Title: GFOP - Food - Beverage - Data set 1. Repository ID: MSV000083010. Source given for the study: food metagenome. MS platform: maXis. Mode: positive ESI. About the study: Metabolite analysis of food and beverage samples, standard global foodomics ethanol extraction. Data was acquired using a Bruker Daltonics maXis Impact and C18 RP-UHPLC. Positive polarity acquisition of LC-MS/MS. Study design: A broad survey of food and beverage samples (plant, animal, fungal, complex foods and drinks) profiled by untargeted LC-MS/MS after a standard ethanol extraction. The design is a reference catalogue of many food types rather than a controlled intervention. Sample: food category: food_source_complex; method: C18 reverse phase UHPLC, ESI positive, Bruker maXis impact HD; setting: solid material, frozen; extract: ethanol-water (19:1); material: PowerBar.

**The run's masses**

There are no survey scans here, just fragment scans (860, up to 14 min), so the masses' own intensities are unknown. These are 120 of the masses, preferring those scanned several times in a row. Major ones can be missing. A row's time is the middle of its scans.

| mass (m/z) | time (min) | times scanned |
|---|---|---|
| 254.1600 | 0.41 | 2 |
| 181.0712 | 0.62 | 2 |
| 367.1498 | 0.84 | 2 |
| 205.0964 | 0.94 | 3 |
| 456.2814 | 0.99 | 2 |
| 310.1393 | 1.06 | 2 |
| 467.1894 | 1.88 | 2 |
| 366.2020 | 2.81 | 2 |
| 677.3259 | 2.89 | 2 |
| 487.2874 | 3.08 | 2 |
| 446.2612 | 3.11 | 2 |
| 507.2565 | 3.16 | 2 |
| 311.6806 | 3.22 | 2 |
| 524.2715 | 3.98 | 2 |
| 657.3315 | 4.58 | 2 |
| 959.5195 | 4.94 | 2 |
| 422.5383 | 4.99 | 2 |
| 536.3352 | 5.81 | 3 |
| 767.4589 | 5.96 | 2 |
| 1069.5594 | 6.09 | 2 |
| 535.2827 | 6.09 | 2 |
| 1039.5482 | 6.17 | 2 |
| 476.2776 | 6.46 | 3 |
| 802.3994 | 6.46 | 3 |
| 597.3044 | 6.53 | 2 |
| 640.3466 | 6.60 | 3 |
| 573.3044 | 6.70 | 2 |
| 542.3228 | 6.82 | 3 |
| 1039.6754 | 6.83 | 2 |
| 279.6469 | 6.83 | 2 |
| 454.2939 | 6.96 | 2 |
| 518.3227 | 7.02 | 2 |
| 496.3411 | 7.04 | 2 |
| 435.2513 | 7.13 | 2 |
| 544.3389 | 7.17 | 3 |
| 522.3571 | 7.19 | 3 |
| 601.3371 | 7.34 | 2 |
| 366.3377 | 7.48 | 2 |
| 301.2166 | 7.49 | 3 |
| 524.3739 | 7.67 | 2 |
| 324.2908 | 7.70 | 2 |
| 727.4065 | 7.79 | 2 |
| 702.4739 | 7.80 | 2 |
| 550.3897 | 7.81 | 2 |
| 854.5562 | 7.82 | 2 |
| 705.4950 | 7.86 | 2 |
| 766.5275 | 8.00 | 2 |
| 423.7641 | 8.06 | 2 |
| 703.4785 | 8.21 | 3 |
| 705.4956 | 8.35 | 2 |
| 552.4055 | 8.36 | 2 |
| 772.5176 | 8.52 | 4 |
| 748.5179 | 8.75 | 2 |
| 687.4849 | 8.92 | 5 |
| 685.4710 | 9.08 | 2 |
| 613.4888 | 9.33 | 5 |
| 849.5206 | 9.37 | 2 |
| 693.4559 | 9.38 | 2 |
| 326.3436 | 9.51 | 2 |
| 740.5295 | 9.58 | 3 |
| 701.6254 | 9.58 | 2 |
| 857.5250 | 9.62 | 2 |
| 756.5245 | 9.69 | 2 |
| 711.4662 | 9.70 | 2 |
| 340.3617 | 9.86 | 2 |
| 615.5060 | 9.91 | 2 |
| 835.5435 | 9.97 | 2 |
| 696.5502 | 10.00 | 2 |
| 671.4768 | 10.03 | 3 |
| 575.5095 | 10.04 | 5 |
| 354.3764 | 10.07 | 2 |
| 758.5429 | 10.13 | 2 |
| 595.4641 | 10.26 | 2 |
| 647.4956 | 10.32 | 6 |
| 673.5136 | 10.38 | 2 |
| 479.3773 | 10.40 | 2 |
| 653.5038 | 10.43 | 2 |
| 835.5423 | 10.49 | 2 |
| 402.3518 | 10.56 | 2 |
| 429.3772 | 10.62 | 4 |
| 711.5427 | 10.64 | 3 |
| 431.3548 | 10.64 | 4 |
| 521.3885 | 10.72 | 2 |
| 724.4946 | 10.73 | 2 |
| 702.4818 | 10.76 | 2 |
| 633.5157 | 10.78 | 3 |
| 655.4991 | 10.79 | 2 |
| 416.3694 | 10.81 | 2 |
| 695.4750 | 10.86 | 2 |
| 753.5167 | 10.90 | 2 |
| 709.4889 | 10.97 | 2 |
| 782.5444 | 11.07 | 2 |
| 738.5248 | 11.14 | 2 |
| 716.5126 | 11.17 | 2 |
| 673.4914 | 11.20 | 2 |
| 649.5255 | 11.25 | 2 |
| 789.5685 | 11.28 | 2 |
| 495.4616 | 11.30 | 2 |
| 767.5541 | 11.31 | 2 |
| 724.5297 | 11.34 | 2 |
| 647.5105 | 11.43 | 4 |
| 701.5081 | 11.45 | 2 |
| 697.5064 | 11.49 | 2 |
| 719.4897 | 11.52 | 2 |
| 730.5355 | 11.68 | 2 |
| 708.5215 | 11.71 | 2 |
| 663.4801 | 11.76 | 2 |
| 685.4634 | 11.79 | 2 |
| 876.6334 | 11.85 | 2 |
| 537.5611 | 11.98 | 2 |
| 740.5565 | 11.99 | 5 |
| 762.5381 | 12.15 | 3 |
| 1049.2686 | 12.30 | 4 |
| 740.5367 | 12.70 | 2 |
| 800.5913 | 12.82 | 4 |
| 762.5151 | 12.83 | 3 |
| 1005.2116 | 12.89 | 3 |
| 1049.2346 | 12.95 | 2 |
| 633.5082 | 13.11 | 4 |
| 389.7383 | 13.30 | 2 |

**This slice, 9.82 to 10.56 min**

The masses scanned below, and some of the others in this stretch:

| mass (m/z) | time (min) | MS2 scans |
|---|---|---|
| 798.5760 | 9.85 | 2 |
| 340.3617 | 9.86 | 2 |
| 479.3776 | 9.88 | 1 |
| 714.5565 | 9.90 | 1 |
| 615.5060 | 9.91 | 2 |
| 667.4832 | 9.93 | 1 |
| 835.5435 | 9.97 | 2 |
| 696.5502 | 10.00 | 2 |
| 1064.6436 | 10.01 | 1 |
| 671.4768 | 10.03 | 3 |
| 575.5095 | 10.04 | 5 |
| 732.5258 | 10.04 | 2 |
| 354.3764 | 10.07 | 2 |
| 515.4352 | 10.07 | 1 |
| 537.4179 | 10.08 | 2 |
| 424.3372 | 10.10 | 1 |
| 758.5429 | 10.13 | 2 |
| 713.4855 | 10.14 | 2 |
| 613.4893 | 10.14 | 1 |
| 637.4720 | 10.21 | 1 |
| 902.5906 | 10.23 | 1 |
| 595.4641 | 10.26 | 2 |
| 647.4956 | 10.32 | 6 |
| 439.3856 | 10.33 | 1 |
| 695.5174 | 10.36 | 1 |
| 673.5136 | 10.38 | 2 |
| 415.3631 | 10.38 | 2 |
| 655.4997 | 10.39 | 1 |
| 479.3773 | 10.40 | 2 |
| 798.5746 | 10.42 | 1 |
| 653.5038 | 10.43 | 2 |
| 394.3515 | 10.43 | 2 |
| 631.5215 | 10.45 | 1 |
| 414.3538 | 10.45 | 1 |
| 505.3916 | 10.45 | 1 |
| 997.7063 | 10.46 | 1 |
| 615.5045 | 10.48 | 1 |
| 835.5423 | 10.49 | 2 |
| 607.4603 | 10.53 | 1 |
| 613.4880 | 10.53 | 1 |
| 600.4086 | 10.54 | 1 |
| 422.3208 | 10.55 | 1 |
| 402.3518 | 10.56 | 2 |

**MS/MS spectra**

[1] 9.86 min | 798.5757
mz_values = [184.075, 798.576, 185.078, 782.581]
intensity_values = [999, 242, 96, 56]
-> Ion C44H81NO9P+, likely [M+H]+ of C44H80NO9P; structure open. (p = 0.92).
Peaks:
184.075 = C12H10NO+

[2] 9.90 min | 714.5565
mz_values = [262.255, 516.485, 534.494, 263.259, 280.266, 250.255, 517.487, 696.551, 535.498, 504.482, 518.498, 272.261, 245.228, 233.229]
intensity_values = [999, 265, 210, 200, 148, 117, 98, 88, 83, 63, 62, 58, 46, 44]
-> Tentatively the lipid HexCer 34:2;O3 (C40H75NO9, [M+H]+). A better scan would help confirm this. (p = 0.83).
Peaks:
233.229 = C17H29+
245.228 = C18H29+
250.255 = C17H32N+
262.255 = C18H32N+
280.266 = C18H34NO+
504.482 = C33H62NO2+

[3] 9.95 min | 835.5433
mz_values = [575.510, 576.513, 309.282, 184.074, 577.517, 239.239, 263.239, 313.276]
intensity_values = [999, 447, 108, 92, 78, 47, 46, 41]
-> Ion C43H80O13P+, likely [M+H]+ of C43H79O13P; structure open. (p = 0.88). Likely class: Glycerophospholipids.
Peaks:
239.239 = C16H31O+
263.239 = C18H31O+
313.276 = C19H37O3+
575.510 = C34H72O4P+

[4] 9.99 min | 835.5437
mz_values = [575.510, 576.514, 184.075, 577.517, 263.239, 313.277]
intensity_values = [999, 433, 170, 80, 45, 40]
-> Ion C43H80O13P+, likely [M+H]+ of C43H79O13P; structure open. (p = 0.90). Likely class: Glycerophospholipids.
Peaks:
263.239 = C18H31O+

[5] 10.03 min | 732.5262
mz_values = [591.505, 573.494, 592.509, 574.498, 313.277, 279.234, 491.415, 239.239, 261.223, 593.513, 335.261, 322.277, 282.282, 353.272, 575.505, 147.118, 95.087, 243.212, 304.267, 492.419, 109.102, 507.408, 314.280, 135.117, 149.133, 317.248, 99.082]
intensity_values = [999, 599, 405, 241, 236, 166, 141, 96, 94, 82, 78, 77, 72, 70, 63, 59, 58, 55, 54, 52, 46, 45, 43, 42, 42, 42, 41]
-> The ion is C39H75NO9P+. (p = 0.97). Likely class: Glycerophospholipids.
Peaks:
95.087 = C7H11+
99.082 = C6H11O+
109.102 = C8H13+
135.117 = C10H15+
147.118 = C11H15+
149.133 = C11H17+
239.239 = C16H31O+
243.212 = C18H27+
261.223 = C18H29O+
279.234 = C18H31O2+
317.248 = C21H33O2+
507.408 = C31H55O5+
575.505 = C37H67O4+

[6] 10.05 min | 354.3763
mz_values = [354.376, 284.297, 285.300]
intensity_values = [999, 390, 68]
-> Ion C23H48NO+, likely [M+H]+ of C23H47NO; structure open. (p = 1.00). Likely class: Fatty Acyls.
Peaks:
284.297 = C18H38NO+ (loss of C5H10)
354.376 = C23H48NO+ precursor

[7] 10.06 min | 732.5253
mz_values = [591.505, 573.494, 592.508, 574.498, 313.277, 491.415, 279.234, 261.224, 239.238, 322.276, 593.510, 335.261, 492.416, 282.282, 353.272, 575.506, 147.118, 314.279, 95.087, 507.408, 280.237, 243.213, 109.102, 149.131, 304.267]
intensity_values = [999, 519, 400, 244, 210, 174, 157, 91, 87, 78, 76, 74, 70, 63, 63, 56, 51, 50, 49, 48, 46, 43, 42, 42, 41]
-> The ion is C39H75NO9P+. (p = 0.97). Likely class: Glycerophospholipids.
Peaks:
95.087 = C7H11+
109.102 = C8H13+
147.118 = C11H15+
149.131 = C11H17+
239.238 = C16H31O+
243.213 = C18H27+
279.234 = C18H31O2+
282.282 = C18H36NO+
322.276 = C20H36NO2+
507.408 = C31H55O5+
575.506 = C37H67O4+

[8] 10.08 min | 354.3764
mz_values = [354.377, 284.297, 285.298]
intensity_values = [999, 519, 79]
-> Ion formula probably C23H48NO+. A better scan would help confirm this. (p = 0.76).
Peaks:
284.297 = C18H38NO+ (loss of C5H10)
Structure candidates for C23H47NO [M+H]+, most likely first:
amylamine-C18:0, CCCCCCCCCCCCCCCCCC(=O)NCCCCC 15%
N-(3-methylbutyl)octadecanamide, CCCCCCCCCCCCCCCCCC(=O)NCCC(C)C 4%
N-pentan-3-yloctadecanamide, CCCCCCCCCCCCCCCCCC(=O)NC(CC)CC 3%
not listed 78%

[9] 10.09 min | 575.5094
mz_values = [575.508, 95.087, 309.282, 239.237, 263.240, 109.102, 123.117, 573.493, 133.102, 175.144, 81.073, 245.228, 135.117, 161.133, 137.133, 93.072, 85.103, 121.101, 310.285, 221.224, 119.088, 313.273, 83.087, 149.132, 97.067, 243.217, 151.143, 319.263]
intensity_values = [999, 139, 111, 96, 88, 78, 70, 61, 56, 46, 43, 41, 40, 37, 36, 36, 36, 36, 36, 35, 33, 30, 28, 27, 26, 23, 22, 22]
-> Ion C37H67O4+, likely [M+H-H2O]+ of C37H68O5; structure open. (p = 0.89). Likely class: Glycerolipids.
Peaks:
83.087 = C6H11+
85.103 = C6H13+
95.087 = C7H11+
109.102 = C8H13+
121.101 = C9H13+
123.117 = C9H15+
133.102 = C10H13+
135.117 = C10H15+
137.133 = C10H17+
149.132 = C11H17+
161.133 = C12H17+
221.224 = C16H29+
239.237 = C16H31O+
245.228 = C18H29+
313.273 = C19H37O3+
319.263 = C21H35O2+
575.508 = C37H67O4+ precursor

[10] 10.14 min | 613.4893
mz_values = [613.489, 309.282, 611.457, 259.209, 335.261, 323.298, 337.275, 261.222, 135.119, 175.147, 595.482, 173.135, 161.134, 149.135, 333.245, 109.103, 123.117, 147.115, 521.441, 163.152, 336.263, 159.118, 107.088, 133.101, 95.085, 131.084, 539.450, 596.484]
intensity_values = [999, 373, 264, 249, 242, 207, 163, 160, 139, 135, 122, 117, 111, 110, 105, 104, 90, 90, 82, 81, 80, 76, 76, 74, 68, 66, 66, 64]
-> Ion formula probably C39H65O5+. A better scan would help confirm this.

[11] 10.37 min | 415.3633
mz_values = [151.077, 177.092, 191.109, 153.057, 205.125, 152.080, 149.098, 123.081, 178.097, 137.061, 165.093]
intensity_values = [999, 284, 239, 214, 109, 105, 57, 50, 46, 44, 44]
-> Ion formula probably C28H47O2+. (p = 0.60).
Peaks:
123.081 = C8H11O+
137.061 = C8H9O2+
151.077 = C9H11O2+
177.092 = C11H13O2+
Structure candidates for C28H46O2 [M+H]+, most likely first:
CC(C)=CCCC(C)CCCC(C)CCCC1(C)CCc2c(C)c(O)cc(C)c2O1 19%
CC(C)=CCCC(C)CCCC(C)CCCC1(C)CCc2cc(O)c(C)c(C)c2O1 18%
not listed 63%

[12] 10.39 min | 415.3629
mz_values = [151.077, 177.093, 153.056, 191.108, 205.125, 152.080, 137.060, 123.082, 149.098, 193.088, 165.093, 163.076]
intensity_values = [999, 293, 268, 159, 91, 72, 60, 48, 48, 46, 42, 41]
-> Ion formula probably C28H47O2+. (p = 0.60).
Peaks:
123.082 = C8H11O+
137.060 = C8H9O2+
151.077 = C9H11O2+
163.076 = C10H11O2+
177.093 = C11H13O2+
191.108 = C12H15O2+
Structure candidates for C28H46O2 [M+H]+, most likely first:
CC(C)=CCCC(C)CCCC(C)CCCC1(C)CCc2c(C)c(O)cc(C)c2O1 19%
CC(C)=CCCC(C)CCCC(C)CCCC1(C)CCc2cc(O)c(C)c(C)c2O1 18%
not listed 63%

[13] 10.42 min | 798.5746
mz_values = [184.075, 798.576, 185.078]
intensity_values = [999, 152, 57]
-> Ion C44H81NO9P+, likely [M+H]+ of C44H80NO9P; structure open. (p = 0.92)

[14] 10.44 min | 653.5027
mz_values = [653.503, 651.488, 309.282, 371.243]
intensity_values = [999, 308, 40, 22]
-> Ion C36H70NaO8+, likely [M+Na]+ of C36H70O8; structure open.

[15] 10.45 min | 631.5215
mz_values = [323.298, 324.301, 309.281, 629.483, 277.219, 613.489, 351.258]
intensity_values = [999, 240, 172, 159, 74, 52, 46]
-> Elutes with scan 14, and the two masses fit one molecule, C36H70O8, as [M+Na]+ there and [M+H]+ here. That would make the ion C36H71O8+.

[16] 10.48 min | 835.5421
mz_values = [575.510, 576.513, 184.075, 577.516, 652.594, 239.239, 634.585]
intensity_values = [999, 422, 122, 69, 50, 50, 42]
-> Tentatively the lipid PI 34:2 (C43H79O13P, [M+H]+). (p = 0.63).
Peaks:
239.239 = C16H31O+
575.510 = C34H72O4P+

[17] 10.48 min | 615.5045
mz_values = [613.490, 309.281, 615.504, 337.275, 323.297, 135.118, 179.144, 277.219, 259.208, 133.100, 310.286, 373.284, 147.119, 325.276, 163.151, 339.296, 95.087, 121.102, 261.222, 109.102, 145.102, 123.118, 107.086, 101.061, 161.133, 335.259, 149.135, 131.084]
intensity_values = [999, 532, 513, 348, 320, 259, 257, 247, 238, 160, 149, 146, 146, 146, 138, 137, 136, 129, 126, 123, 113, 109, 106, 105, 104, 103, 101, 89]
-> Ion formula probably C39H67O5+. (p = 0.85). Likely class: Glycerolipids. A better scan would help confirm this.
Peaks:
95.087 = C7H11+
101.061 = C5H9O2+
107.086 = C8H11+
109.102 = C8H13+
121.102 = C9H13+
123.118 = C9H15+
131.084 = C10H11+
133.100 = C10H13+
135.118 = C10H15+
145.102 = C11H13+
161.133 = C12H17+
179.144 = C12H19O+
261.222 = C18H29O+
277.219 = C18H29O2+
309.281 = C20H37O2+
323.297 = C21H39O2+
325.276 = C20H37O3+
335.259 = C21H35O3+
337.275 = C21H37O3+
615.504 = C39H67O5+ precursor

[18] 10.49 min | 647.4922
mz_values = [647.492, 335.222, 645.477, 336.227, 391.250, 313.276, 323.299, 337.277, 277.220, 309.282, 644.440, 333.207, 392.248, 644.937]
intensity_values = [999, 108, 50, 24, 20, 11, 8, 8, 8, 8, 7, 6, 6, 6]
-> Ion formula probably C37H68NaO7+. A better scan would help confirm this. (p = 0.72).
Peaks:
313.276 = C19H37O3+
333.207 = C20H29O4+
337.277 = C21H37O3+

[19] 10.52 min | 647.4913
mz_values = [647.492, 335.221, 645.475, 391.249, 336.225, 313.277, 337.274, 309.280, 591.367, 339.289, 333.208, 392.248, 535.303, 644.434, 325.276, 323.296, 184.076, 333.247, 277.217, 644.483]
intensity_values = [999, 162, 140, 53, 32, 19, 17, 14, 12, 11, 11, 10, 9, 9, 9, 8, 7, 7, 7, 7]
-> Ion C37H68NaO7+, likely [M+Na]+ of C37H68O7; structure open.

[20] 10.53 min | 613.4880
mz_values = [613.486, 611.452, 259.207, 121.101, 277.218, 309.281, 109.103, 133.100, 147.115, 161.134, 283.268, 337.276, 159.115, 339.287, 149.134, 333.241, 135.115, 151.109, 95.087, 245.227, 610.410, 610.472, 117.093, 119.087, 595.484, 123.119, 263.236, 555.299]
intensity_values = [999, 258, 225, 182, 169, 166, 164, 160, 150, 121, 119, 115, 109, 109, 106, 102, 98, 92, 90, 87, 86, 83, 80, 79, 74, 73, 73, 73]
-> Ion formula probably C39H65O5+. (p = 0.76).
Peaks:
121.101 = C9H13+
133.100 = C10H13+
135.115 = C10H15+
147.115 = C11H15+
159.115 = C12H15+
161.134 = C12H17+
245.227 = C18H29+
259.207 = C18H27O+
263.236 = C18H31O+
277.218 = C18H29O2+
309.281 = C20H37O2+
333.241 = C21H33O3+
337.276 = C21H37O3+
339.287 = C21H39O3+
613.486 = C39H65O5+ precursor

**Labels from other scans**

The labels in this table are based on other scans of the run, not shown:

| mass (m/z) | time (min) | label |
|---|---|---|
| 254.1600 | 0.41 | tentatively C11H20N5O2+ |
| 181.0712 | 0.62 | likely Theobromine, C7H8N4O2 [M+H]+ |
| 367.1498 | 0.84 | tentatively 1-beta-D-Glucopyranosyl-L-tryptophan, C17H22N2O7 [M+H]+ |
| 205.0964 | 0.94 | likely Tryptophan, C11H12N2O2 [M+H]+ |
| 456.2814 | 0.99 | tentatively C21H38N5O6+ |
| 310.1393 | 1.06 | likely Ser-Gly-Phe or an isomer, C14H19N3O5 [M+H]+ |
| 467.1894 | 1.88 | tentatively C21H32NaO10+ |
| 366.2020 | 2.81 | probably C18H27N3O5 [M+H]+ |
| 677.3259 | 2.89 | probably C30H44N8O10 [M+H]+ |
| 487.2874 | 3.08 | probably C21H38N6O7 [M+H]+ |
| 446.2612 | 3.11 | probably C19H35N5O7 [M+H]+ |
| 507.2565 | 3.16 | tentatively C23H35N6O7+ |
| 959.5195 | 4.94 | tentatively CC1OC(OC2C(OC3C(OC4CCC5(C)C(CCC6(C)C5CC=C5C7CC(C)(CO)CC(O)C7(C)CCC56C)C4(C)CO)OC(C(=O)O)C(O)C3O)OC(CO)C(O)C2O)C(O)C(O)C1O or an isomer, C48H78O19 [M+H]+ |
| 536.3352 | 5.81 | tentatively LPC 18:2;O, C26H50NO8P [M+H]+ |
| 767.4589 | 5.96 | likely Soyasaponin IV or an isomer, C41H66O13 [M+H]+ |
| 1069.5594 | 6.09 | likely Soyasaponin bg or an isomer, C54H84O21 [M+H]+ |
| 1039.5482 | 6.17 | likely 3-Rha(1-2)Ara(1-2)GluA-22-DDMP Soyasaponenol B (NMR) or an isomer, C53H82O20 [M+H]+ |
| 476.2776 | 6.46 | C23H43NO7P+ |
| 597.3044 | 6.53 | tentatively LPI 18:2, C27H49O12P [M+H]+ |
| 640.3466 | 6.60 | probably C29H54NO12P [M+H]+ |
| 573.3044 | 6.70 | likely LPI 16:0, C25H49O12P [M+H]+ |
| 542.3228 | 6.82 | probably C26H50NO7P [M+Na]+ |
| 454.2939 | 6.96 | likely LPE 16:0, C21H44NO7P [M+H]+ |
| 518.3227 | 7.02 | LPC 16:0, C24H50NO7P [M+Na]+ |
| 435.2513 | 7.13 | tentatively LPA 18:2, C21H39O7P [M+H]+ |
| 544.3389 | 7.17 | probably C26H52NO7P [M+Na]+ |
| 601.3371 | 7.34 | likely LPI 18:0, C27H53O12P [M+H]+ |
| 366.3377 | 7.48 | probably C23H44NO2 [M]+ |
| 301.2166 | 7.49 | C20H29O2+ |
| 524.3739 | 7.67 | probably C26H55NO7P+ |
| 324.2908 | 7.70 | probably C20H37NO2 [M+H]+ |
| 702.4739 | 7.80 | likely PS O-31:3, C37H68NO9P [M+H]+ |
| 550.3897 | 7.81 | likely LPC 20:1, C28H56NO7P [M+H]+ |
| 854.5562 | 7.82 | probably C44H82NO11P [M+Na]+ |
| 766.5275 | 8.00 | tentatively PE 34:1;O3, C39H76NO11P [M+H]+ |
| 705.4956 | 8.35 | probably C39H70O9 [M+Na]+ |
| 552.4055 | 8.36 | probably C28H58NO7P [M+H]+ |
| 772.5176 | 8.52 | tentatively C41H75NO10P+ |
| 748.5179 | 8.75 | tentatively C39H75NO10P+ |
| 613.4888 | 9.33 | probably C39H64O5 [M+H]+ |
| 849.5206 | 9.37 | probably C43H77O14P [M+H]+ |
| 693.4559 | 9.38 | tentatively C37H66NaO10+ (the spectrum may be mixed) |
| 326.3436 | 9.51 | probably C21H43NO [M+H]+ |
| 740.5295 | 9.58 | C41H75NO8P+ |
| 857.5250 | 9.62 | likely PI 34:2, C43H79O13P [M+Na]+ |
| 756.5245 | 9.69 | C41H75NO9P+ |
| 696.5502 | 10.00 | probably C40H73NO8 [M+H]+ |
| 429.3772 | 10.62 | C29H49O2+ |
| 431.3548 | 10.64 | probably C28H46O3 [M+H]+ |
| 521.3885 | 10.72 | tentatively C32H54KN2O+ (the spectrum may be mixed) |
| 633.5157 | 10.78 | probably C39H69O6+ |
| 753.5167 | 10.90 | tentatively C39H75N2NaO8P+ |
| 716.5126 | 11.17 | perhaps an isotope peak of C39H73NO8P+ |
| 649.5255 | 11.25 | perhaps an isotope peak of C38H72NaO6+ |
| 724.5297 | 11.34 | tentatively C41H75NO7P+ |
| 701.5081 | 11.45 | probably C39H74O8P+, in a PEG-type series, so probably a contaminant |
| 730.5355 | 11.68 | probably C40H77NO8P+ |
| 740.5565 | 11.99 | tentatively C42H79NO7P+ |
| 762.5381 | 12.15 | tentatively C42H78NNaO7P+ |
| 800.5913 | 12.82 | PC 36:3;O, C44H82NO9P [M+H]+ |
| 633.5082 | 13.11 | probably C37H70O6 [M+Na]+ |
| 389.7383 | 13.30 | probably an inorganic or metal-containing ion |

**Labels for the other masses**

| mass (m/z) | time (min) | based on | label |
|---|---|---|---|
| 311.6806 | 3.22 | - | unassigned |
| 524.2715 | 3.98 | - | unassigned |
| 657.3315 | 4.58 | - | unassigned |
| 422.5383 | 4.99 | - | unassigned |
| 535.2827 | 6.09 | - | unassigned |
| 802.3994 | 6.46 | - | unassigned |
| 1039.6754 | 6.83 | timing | probably [2M+H]+ of the molecule that gives 542.3228 (C26H50NO7P) |
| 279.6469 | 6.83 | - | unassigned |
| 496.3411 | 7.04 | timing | probably [M+H]+ of the molecule that gives 518.3227 (LPC 16:0) |
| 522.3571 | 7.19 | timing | probably [M+H]+ of the molecule that gives 544.3389 (C26H52NO7P) |
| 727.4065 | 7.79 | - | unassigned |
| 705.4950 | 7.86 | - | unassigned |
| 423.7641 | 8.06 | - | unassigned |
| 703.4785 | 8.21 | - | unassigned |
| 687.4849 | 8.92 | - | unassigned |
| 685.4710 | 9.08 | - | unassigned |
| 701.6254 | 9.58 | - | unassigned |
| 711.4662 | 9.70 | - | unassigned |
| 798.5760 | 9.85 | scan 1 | probably C44H80NO9P [M+H]+ |
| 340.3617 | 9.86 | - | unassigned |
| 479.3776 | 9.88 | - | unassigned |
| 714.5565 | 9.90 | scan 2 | tentatively HexCer 34:2;O3, C40H75NO9 [M+H]+ |
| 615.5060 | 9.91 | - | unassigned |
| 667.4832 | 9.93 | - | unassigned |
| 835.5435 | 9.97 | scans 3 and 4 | probably C43H79O13P [M+H]+ |
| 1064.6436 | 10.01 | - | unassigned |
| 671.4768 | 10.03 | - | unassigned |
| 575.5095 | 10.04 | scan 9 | probably C37H68O5 [M+H-H2O]+ |
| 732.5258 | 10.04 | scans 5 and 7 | C39H75NO9P+ |
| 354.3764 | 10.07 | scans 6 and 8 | probably C23H47NO [M+H]+ |
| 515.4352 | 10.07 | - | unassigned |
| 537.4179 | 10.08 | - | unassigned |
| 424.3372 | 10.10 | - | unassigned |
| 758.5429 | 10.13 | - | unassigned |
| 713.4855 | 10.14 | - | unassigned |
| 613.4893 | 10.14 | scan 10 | tentatively C39H65O5+ |
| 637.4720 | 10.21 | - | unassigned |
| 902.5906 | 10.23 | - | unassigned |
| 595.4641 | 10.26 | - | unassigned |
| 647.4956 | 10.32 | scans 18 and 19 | probably C37H68O7 [M+Na]+ |
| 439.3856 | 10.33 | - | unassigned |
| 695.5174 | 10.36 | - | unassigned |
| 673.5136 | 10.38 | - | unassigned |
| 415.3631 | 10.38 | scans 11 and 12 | tentatively C28H47O2+ |
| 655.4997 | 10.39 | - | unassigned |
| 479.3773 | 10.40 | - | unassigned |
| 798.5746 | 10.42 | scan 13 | probably C44H80NO9P [M+H]+ |
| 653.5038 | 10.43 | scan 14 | probably C36H70O8 [M+Na]+ |
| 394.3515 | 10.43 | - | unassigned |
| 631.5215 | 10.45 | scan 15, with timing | probably [M+H]+ of the molecule that gives 653.5038 (C36H70O8) |
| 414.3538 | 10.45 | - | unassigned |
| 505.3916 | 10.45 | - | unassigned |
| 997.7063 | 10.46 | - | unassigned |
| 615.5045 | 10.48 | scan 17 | tentatively C39H67O5+ |
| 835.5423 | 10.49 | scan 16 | tentatively PI 34:2, C43H79O13P [M+H]+ |
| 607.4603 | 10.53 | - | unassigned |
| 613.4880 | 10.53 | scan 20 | tentatively C39H65O5+ |
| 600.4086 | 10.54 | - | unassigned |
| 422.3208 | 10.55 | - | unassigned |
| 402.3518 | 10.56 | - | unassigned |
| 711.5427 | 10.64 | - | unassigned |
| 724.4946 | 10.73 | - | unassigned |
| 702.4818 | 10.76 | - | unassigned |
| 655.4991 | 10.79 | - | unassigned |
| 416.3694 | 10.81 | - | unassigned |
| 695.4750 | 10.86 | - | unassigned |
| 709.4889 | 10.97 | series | probably an ethoxylated polymer, one of a series with steps of C2H4O |
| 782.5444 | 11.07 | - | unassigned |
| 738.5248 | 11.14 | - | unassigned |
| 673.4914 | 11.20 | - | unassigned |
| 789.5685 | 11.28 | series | probably an ethoxylated polymer, one of a series with steps of C2H4O |
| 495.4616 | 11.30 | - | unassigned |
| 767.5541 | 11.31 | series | probably an ethoxylated polymer, one of a series with steps of C2H4O |
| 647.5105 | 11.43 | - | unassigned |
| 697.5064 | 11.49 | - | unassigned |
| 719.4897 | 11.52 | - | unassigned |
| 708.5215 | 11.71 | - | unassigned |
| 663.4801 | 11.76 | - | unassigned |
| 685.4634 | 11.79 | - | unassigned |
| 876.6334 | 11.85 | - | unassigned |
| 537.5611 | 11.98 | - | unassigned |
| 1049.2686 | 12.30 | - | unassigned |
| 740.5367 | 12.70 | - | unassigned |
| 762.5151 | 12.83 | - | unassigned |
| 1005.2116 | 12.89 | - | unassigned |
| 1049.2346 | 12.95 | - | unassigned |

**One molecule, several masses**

- At 6.82 min, 2 masses probably come from one molecule, C26H50NO7P: 542.3228 [M+Na]+ and 1039.6754 [2M+H]+.
- At 7.02 min, 2 masses probably come from one molecule, LPC 16:0 (C24H50NO7P): 518.3227 [M+Na]+ and 496.3411 [M+H]+.
- At 7.17 min, 2 masses probably come from one molecule, C26H52NO7P: 544.3389 [M+Na]+ and 522.3571 [M+H]+.
- At 10.43 min, 2 masses probably come from one molecule, C36H70O8: 653.5038 [M+Na]+ and 631.5215 [M+H]+.